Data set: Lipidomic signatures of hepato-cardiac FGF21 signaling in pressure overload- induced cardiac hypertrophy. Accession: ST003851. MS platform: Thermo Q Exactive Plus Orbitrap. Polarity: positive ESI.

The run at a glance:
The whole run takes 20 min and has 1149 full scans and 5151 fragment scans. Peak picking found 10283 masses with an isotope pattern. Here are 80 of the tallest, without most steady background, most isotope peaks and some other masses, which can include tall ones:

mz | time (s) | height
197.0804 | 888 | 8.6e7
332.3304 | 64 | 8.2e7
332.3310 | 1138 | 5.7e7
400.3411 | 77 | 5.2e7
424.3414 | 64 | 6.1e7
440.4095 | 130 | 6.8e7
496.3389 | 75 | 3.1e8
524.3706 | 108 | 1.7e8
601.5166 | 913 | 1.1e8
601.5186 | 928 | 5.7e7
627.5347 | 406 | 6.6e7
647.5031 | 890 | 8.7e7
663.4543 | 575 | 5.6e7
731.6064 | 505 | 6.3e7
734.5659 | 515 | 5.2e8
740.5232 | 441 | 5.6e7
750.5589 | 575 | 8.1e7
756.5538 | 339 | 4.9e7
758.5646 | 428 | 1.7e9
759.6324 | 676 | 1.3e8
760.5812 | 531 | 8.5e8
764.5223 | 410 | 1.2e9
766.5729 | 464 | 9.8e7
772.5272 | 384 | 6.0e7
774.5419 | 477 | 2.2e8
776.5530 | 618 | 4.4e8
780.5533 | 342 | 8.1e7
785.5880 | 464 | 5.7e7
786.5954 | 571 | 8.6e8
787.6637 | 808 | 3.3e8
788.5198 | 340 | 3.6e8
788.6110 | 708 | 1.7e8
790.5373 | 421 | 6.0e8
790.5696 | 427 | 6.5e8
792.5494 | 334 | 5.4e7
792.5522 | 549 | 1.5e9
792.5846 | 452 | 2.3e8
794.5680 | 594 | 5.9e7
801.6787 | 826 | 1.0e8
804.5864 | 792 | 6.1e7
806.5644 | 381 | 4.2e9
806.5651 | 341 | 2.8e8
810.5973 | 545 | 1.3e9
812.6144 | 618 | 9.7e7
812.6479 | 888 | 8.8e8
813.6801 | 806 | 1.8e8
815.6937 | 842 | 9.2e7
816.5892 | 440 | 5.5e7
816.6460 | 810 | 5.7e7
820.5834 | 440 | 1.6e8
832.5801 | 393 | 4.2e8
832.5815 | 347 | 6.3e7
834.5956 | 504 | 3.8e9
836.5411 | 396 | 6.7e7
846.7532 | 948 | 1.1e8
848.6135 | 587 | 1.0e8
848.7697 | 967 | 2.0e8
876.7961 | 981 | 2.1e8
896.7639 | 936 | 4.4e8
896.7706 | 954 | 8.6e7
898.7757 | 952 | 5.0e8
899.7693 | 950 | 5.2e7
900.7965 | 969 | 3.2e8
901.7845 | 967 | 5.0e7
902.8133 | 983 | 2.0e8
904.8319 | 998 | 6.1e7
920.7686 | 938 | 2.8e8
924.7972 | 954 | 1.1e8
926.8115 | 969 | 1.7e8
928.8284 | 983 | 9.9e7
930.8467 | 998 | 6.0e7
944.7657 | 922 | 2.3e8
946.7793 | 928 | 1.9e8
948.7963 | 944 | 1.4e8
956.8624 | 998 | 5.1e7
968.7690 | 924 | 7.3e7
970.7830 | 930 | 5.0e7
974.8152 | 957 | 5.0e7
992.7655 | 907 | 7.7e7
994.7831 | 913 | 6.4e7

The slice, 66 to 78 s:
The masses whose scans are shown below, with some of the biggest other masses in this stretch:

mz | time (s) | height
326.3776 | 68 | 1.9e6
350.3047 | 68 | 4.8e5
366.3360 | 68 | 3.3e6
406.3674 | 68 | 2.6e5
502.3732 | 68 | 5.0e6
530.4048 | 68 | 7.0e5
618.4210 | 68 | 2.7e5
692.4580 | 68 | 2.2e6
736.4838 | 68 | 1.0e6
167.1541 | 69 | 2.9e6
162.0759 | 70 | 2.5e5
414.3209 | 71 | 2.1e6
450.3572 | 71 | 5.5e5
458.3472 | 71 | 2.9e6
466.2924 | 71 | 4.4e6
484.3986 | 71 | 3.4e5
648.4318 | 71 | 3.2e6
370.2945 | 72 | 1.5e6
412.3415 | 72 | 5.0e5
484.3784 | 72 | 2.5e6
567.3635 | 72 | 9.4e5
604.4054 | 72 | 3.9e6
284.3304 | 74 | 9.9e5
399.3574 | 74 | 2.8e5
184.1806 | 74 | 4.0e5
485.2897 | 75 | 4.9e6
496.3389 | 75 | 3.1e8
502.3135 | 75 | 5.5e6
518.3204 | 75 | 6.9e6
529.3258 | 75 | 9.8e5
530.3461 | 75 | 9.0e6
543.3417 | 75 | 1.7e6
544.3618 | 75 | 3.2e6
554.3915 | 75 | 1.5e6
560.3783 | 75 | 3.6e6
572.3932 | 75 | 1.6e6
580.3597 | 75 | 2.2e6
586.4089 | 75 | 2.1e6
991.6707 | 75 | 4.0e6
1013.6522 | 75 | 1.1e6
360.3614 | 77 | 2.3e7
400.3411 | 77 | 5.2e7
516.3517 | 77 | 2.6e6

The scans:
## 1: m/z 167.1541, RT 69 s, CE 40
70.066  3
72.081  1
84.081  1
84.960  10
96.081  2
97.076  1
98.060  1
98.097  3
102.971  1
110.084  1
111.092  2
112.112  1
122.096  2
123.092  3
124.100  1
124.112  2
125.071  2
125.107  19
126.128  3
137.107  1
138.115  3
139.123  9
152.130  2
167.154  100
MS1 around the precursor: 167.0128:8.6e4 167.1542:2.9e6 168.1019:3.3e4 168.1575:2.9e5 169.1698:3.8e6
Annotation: The ion is C10H19N2+. Estimated probability 0.99.
Peaks: 167.154 C10H19N2+ precursor; 139.123 C8H15N2+ (loss of C2H4); 137.107 C8H13N2+ (loss of C2H6); 126.128 C8H16N+ (loss of C2H3N); 125.107 C7H13N2+ (loss of C3H6); 124.112 C8H14N+ (loss of C2H5N); 123.092 C7H11N2+ (loss of C3H8); 122.096 C8H12N+ (loss of C2H7N); 111.092 C6H11N2+ (loss of C4H8); 98.097 C6H12N+ (loss of C4H7N); 97.076 C5H9N2+ (loss of C5H10); 96.081 C6H10N+ (loss of C4H9N); 72.081 C4H10N+ (loss of C6H9N); 70.066 C4H8N+ (loss of C6H11N)

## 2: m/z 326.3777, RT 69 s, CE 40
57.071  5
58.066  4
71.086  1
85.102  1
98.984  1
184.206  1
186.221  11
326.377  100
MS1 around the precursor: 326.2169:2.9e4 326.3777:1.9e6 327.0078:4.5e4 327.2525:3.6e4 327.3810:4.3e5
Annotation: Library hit: Didecyl-dimethylammonium; C22H48N; [M]+; C[N+](C)(CCCCCCCCCC)CCCCCCCCCC. Chain, branch and double-bond positions are not determined.
Peaks: 326.377 C22H48N+ precursor; 186.221 C12H28N+; 184.206 C12H26N+; 71.086 C5H11+; 58.066 C3H8N+; 57.071 C4H9+

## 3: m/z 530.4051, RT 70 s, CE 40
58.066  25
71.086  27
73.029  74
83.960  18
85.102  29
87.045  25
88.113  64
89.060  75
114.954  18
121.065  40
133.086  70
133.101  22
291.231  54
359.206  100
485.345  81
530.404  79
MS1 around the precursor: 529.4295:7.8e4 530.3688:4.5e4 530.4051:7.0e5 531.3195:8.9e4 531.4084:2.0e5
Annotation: The ion is C29H56NO7+. A better scan would help confirm this. Estimated probability 0.96.
Peaks: 530.404 C29H56NO7+ precursor; 359.206 C18H31O7+; 291.231 C19H31O2+; 133.101 C10H13+; 121.065 C8H9O+; 87.045 C4H7O2+; 85.102 C6H13+; 73.029 C3H5O2+; 71.086 C5H11+

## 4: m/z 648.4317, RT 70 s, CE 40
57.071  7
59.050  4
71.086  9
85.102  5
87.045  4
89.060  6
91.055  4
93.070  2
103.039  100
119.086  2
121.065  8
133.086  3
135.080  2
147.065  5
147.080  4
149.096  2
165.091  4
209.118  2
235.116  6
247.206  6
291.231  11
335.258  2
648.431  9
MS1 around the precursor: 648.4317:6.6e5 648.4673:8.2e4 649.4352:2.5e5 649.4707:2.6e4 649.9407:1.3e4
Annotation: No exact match. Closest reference: Nonoxynol-9, CCCCCCCCCc1ccc(OCCOCCOCCOCCOCCOCCOCCOCCOCCO)cc1 ([M+NH4]+ 634.4525), shifted by +13.9793 (+O -H2). So [M+NH4]+ of C33H58O11. Probably CH2 oxidized to a carbonyl; the site is not known. Treat the relationship as a lead only.
Peaks: 648.431 C33H62NO11+ precursor; 335.258 C21H35O3+; 291.231 C19H31O2+; 247.206 C17H27O+; 209.118 C12H17O3+; 165.091 C10H13O2+; 149.096 C10H13O+; 147.065 C6H11O4+; 135.080 C9H11O+; 133.086 C6H13O3+; 121.065 C8H9O+; 119.086 C9H11+; 103.039 C4H7O3+; 93.070 C7H9+; 91.055 C7H7+; 89.060 C4H9O2+; 87.045 C4H7O2+; 85.102 C6H13+; 71.086 C5H11+; 57.071 C4H9+

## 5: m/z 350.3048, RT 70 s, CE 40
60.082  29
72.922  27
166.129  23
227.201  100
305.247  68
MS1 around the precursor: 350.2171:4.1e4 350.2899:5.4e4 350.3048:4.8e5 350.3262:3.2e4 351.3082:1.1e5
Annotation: The ion is C22H40NO2+. Estimated probability 0.92.
Chance of each structure for C22H36O2 [M+NH4]+: Ganaxolone, CC(=O)C1CCC2C3CCC4CC(C)(O)CCC4(C)C3CCC12C (0.19); none of these (0.81)
Peaks: 305.247 C20H33O2+ (loss of C2H7N); 227.201 C14H27O2+; 60.082 C3H10N+

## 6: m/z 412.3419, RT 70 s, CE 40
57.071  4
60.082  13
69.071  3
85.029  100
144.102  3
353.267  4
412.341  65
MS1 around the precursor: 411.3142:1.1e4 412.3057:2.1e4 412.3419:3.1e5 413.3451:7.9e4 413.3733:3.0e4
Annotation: Level 3: CAR 17:1 | C24H45NO4 | [M+H]+.
Peaks: 412.341 C24H46NO4+ precursor; 85.029 C4H5O2+; 60.082 C3H10N+

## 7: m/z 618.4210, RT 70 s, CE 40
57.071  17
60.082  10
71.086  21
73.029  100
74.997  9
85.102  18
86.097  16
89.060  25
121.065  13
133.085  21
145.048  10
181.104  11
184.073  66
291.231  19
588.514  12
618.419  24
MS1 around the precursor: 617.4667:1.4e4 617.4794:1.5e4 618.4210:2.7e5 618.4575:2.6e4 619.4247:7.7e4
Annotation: By mass alone: 89.060 C4H9O2+, 86.097 C5H12N+, 85.102 C6H13+, 73.029 C3H5O2+, 71.086 C5H11+, 60.082 C3H10N+, 57.071 C4H9+. Possible markers: 89.060 (polyethylene glycol unit).

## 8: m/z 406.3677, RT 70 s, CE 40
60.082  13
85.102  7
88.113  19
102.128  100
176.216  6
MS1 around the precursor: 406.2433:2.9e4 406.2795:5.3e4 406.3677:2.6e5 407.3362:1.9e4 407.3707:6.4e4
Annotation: Ion formula probably C26H48NO2+. Estimated probability 0.80.
Peaks: 102.128 C6H16N+; 88.113 C5H14N+; 85.102 C6H13+; 60.082 C3H10N+

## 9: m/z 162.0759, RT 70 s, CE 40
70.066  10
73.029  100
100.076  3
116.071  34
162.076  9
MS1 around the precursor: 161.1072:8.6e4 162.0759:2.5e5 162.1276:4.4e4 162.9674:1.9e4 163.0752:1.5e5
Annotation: The ion is C6H12NO4+. Estimated probability 0.99.
Peaks: 162.076 C6H12NO4+ precursor; 116.071 C5H10NO2+ (loss of CH2O2); 73.029 C3H5O2+ (loss of C3H7NO2); 70.066 C4H8N+ (loss of C2H4O4)

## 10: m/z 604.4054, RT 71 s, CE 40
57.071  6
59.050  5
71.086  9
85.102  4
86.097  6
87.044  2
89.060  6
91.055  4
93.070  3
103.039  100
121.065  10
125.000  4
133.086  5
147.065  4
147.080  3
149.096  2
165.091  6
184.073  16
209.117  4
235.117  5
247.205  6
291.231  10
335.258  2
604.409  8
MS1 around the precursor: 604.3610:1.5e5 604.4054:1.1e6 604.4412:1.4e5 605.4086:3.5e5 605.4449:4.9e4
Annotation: The ion is C31H58NO10+. Estimated probability 0.97. Class: Phenol ethers.
Peaks: 604.409 C31H58NO10+ precursor; 291.231 C19H31O2+; 247.205 C17H27O+; 165.091 C10H13O2+; 133.086 C6H13O3+; 121.065 C8H9O+; 103.039 C4H7O3+; 89.060 C4H9O2+; 85.102 C6H13+; 71.086 C5H11+; 59.050 C3H7O+; 57.071 C4H9+

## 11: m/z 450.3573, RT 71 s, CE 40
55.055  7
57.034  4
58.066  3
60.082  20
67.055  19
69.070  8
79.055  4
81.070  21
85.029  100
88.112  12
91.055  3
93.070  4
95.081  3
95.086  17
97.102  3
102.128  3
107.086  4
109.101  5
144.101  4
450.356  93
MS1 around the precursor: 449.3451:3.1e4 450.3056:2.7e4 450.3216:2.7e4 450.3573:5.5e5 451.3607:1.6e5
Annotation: The ion is C27H48NO4+. Estimated probability 1.00.
Peaks: 450.356 C27H48NO4+ precursor; 109.101 C8H13+; 107.086 C8H11+; 95.086 C7H11+; 88.112 C5H14N+; 85.029 C4H5O2+; 81.070 C6H9+; 69.070 C5H9+; 67.055 C5H7+; 60.082 C3H10N+; 55.055 C4H7+

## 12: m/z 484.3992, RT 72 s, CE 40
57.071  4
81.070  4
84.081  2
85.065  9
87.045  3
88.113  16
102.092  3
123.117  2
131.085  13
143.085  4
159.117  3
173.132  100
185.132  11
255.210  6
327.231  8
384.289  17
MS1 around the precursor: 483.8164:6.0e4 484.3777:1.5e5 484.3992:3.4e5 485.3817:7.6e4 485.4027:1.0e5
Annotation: Ion C28H54NO5+; neutral C28H53NO5, RDBE 3; structure open.
Peaks: 255.210 C19H27+; 185.132 C14H17+; 173.132 C13H17+; 131.085 C10H11+; 88.113 C5H14N+; 85.065 C5H9O+; 57.071 C4H9+

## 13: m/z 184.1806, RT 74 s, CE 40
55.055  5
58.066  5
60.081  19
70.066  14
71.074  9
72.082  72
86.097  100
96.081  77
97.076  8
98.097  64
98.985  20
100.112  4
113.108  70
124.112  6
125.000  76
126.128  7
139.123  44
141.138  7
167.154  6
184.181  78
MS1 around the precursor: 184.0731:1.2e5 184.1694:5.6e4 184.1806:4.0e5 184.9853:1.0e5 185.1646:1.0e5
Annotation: The ion is C10H22N3+. Estimated probability 0.98.
Peaks: 184.181 C10H22N3+ precursor; 167.154 C10H19N2+ (loss of NH3); 139.123 C8H15N2+ (loss of C2H7N); 126.128 C8H16N+ (loss of C2H6N2); 124.112 C8H14N+ (loss of C2H8N2); 113.108 C6H13N2+ (loss of C4H9N); 100.112 C6H14N+ (loss of C4H8N2); 98.097 C6H12N+ (loss of C4H10N2); 97.076 C5H9N2+ (loss of C5H13N); 96.081 C6H10N+ (loss of C4H12N2); 86.097 C5H12N+ (loss of C5H10N2); 72.082 C4H10N+; 70.066 C4H8N+; 60.081 C3H10N+; 58.066 C3H8N+; 55.055 C4H7+

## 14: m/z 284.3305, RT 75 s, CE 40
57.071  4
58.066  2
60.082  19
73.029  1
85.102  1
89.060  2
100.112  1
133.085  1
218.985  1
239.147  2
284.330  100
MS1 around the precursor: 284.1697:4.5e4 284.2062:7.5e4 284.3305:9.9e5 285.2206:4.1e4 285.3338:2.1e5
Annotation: Ion C19H42N+, likely [M]+ of C19H42N; structure open. Estimated probability 0.97.
Chance of each structure for C19H42N [M]+: cetrimonium, CCCCCCCCCCCCCCCC[N+](C)(C)C (0.11); none of these (0.89)
Peaks: 284.330 C19H42N+ precursor; 85.102 C6H13+; 60.082 C3H10N+; 58.066 C3H8N+; 57.071 C4H9+

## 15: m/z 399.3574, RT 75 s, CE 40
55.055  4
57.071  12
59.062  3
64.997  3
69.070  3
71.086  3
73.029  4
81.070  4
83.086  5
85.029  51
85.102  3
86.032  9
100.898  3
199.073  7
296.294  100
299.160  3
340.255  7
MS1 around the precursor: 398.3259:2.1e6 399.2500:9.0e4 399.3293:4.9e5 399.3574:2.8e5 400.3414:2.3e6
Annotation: Likely pendecamaine, CCCCCCCCCCCCCCCC(=O)NCCC[N+](C)(C)CC(=O)[O-] or a close isomer (C23H46N2O3, [M+H]+). Estimated probability 0.75. The spectrum may be mixed.
Peaks: 296.294 C19H38NO+; 85.029 C4H5O2+; 83.086 C6H11+; 57.071 C4H9+

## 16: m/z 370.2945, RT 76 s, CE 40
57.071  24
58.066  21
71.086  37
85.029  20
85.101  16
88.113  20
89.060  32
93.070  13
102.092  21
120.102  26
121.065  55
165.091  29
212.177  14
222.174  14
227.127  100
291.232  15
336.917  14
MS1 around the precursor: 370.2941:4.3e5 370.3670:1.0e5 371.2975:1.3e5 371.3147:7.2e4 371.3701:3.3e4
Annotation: The ion is C21H40NO4+. Estimated probability 0.99.
Peaks: 291.232 C19H31O2+; 227.127 C12H19O4+; 165.091 C10H13O2+; 121.065 C8H9O+; 93.070 C7H9+; 85.101 C6H13+; 85.029 C4H5O2+; 71.086 C5H11+; 57.071 C4H9+

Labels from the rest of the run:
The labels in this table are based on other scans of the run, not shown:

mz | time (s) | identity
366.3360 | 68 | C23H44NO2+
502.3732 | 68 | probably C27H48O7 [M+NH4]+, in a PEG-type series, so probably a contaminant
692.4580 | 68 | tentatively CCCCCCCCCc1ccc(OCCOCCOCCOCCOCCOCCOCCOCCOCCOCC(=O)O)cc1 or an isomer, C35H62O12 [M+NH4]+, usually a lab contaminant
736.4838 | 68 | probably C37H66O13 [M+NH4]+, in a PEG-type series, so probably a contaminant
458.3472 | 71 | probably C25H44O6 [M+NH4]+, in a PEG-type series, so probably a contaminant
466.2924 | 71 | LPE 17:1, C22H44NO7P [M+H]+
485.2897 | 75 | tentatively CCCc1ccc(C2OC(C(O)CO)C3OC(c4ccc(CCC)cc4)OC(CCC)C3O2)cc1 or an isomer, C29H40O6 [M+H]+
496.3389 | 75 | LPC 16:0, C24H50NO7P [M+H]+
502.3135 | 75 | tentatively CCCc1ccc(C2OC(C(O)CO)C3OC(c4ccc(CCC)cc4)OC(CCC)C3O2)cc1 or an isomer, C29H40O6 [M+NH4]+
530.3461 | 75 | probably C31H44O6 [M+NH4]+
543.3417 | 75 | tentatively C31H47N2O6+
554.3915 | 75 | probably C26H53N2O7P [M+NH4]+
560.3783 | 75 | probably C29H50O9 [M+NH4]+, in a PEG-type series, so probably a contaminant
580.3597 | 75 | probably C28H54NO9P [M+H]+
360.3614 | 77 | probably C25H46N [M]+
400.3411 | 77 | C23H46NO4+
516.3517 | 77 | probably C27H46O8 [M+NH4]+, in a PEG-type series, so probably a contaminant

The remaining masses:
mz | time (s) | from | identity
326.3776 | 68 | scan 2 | putatively Didecyl-dimethylammonium or an isomer, C22H48N [M]+, usually a lab contaminant
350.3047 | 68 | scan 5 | C22H40NO2+
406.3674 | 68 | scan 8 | tentatively C26H48NO2+
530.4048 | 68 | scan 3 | probably C29H56NO7+
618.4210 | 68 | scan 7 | not assigned
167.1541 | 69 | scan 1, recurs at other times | C10H19N2+ (perhaps background, or a peak's tail)
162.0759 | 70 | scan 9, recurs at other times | C6H12NO4+ (perhaps background, or a peak's tail)
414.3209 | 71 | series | likely an ethoxylated polymer, one of a series with steps of C2H4O
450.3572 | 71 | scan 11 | C27H48NO4+
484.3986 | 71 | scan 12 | C28H54NO5+
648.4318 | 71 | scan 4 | probably C33H58O11 [M+NH4]+, in a PEG-type series, so probably a contaminant
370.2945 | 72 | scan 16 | C21H40NO4+, in a PEG-type series, so probably a contaminant
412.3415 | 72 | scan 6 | CAR 17:1, C24H45NO4 [M+H]+
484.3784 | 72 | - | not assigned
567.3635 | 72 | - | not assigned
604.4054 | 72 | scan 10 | C31H58NO10+, in a PEG-type series, so probably a contaminant
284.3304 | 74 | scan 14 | probably C19H42N [M]+
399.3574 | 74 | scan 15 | likely pendecamaine or an isomer, C23H46N2O3 [M+H]+ (the spectrum may be mixed), usually a lab contaminant
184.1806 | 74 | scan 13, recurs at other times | C10H22N3+ (perhaps background, or a peak's tail)
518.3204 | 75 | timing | probably [M+Na]+ of the molecule that gives 496.3389 (LPC 16:0)
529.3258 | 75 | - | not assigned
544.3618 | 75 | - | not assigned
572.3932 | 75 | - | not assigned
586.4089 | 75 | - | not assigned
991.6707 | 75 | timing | probably [2M+H]+ of the molecule that gives 496.3389 (LPC 16:0)
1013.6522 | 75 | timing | probably [2M+Na]+ of the molecule that gives 496.3389 (LPC 16:0)

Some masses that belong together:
- At 75 s, 4 masses probably come from one molecule, LPC 16:0 (C24H50NO7P): 496.3389 [M+H]+, 518.3204 [M+Na]+, 991.6707 [2M+H]+ and 1013.6522 [2M+Na]+.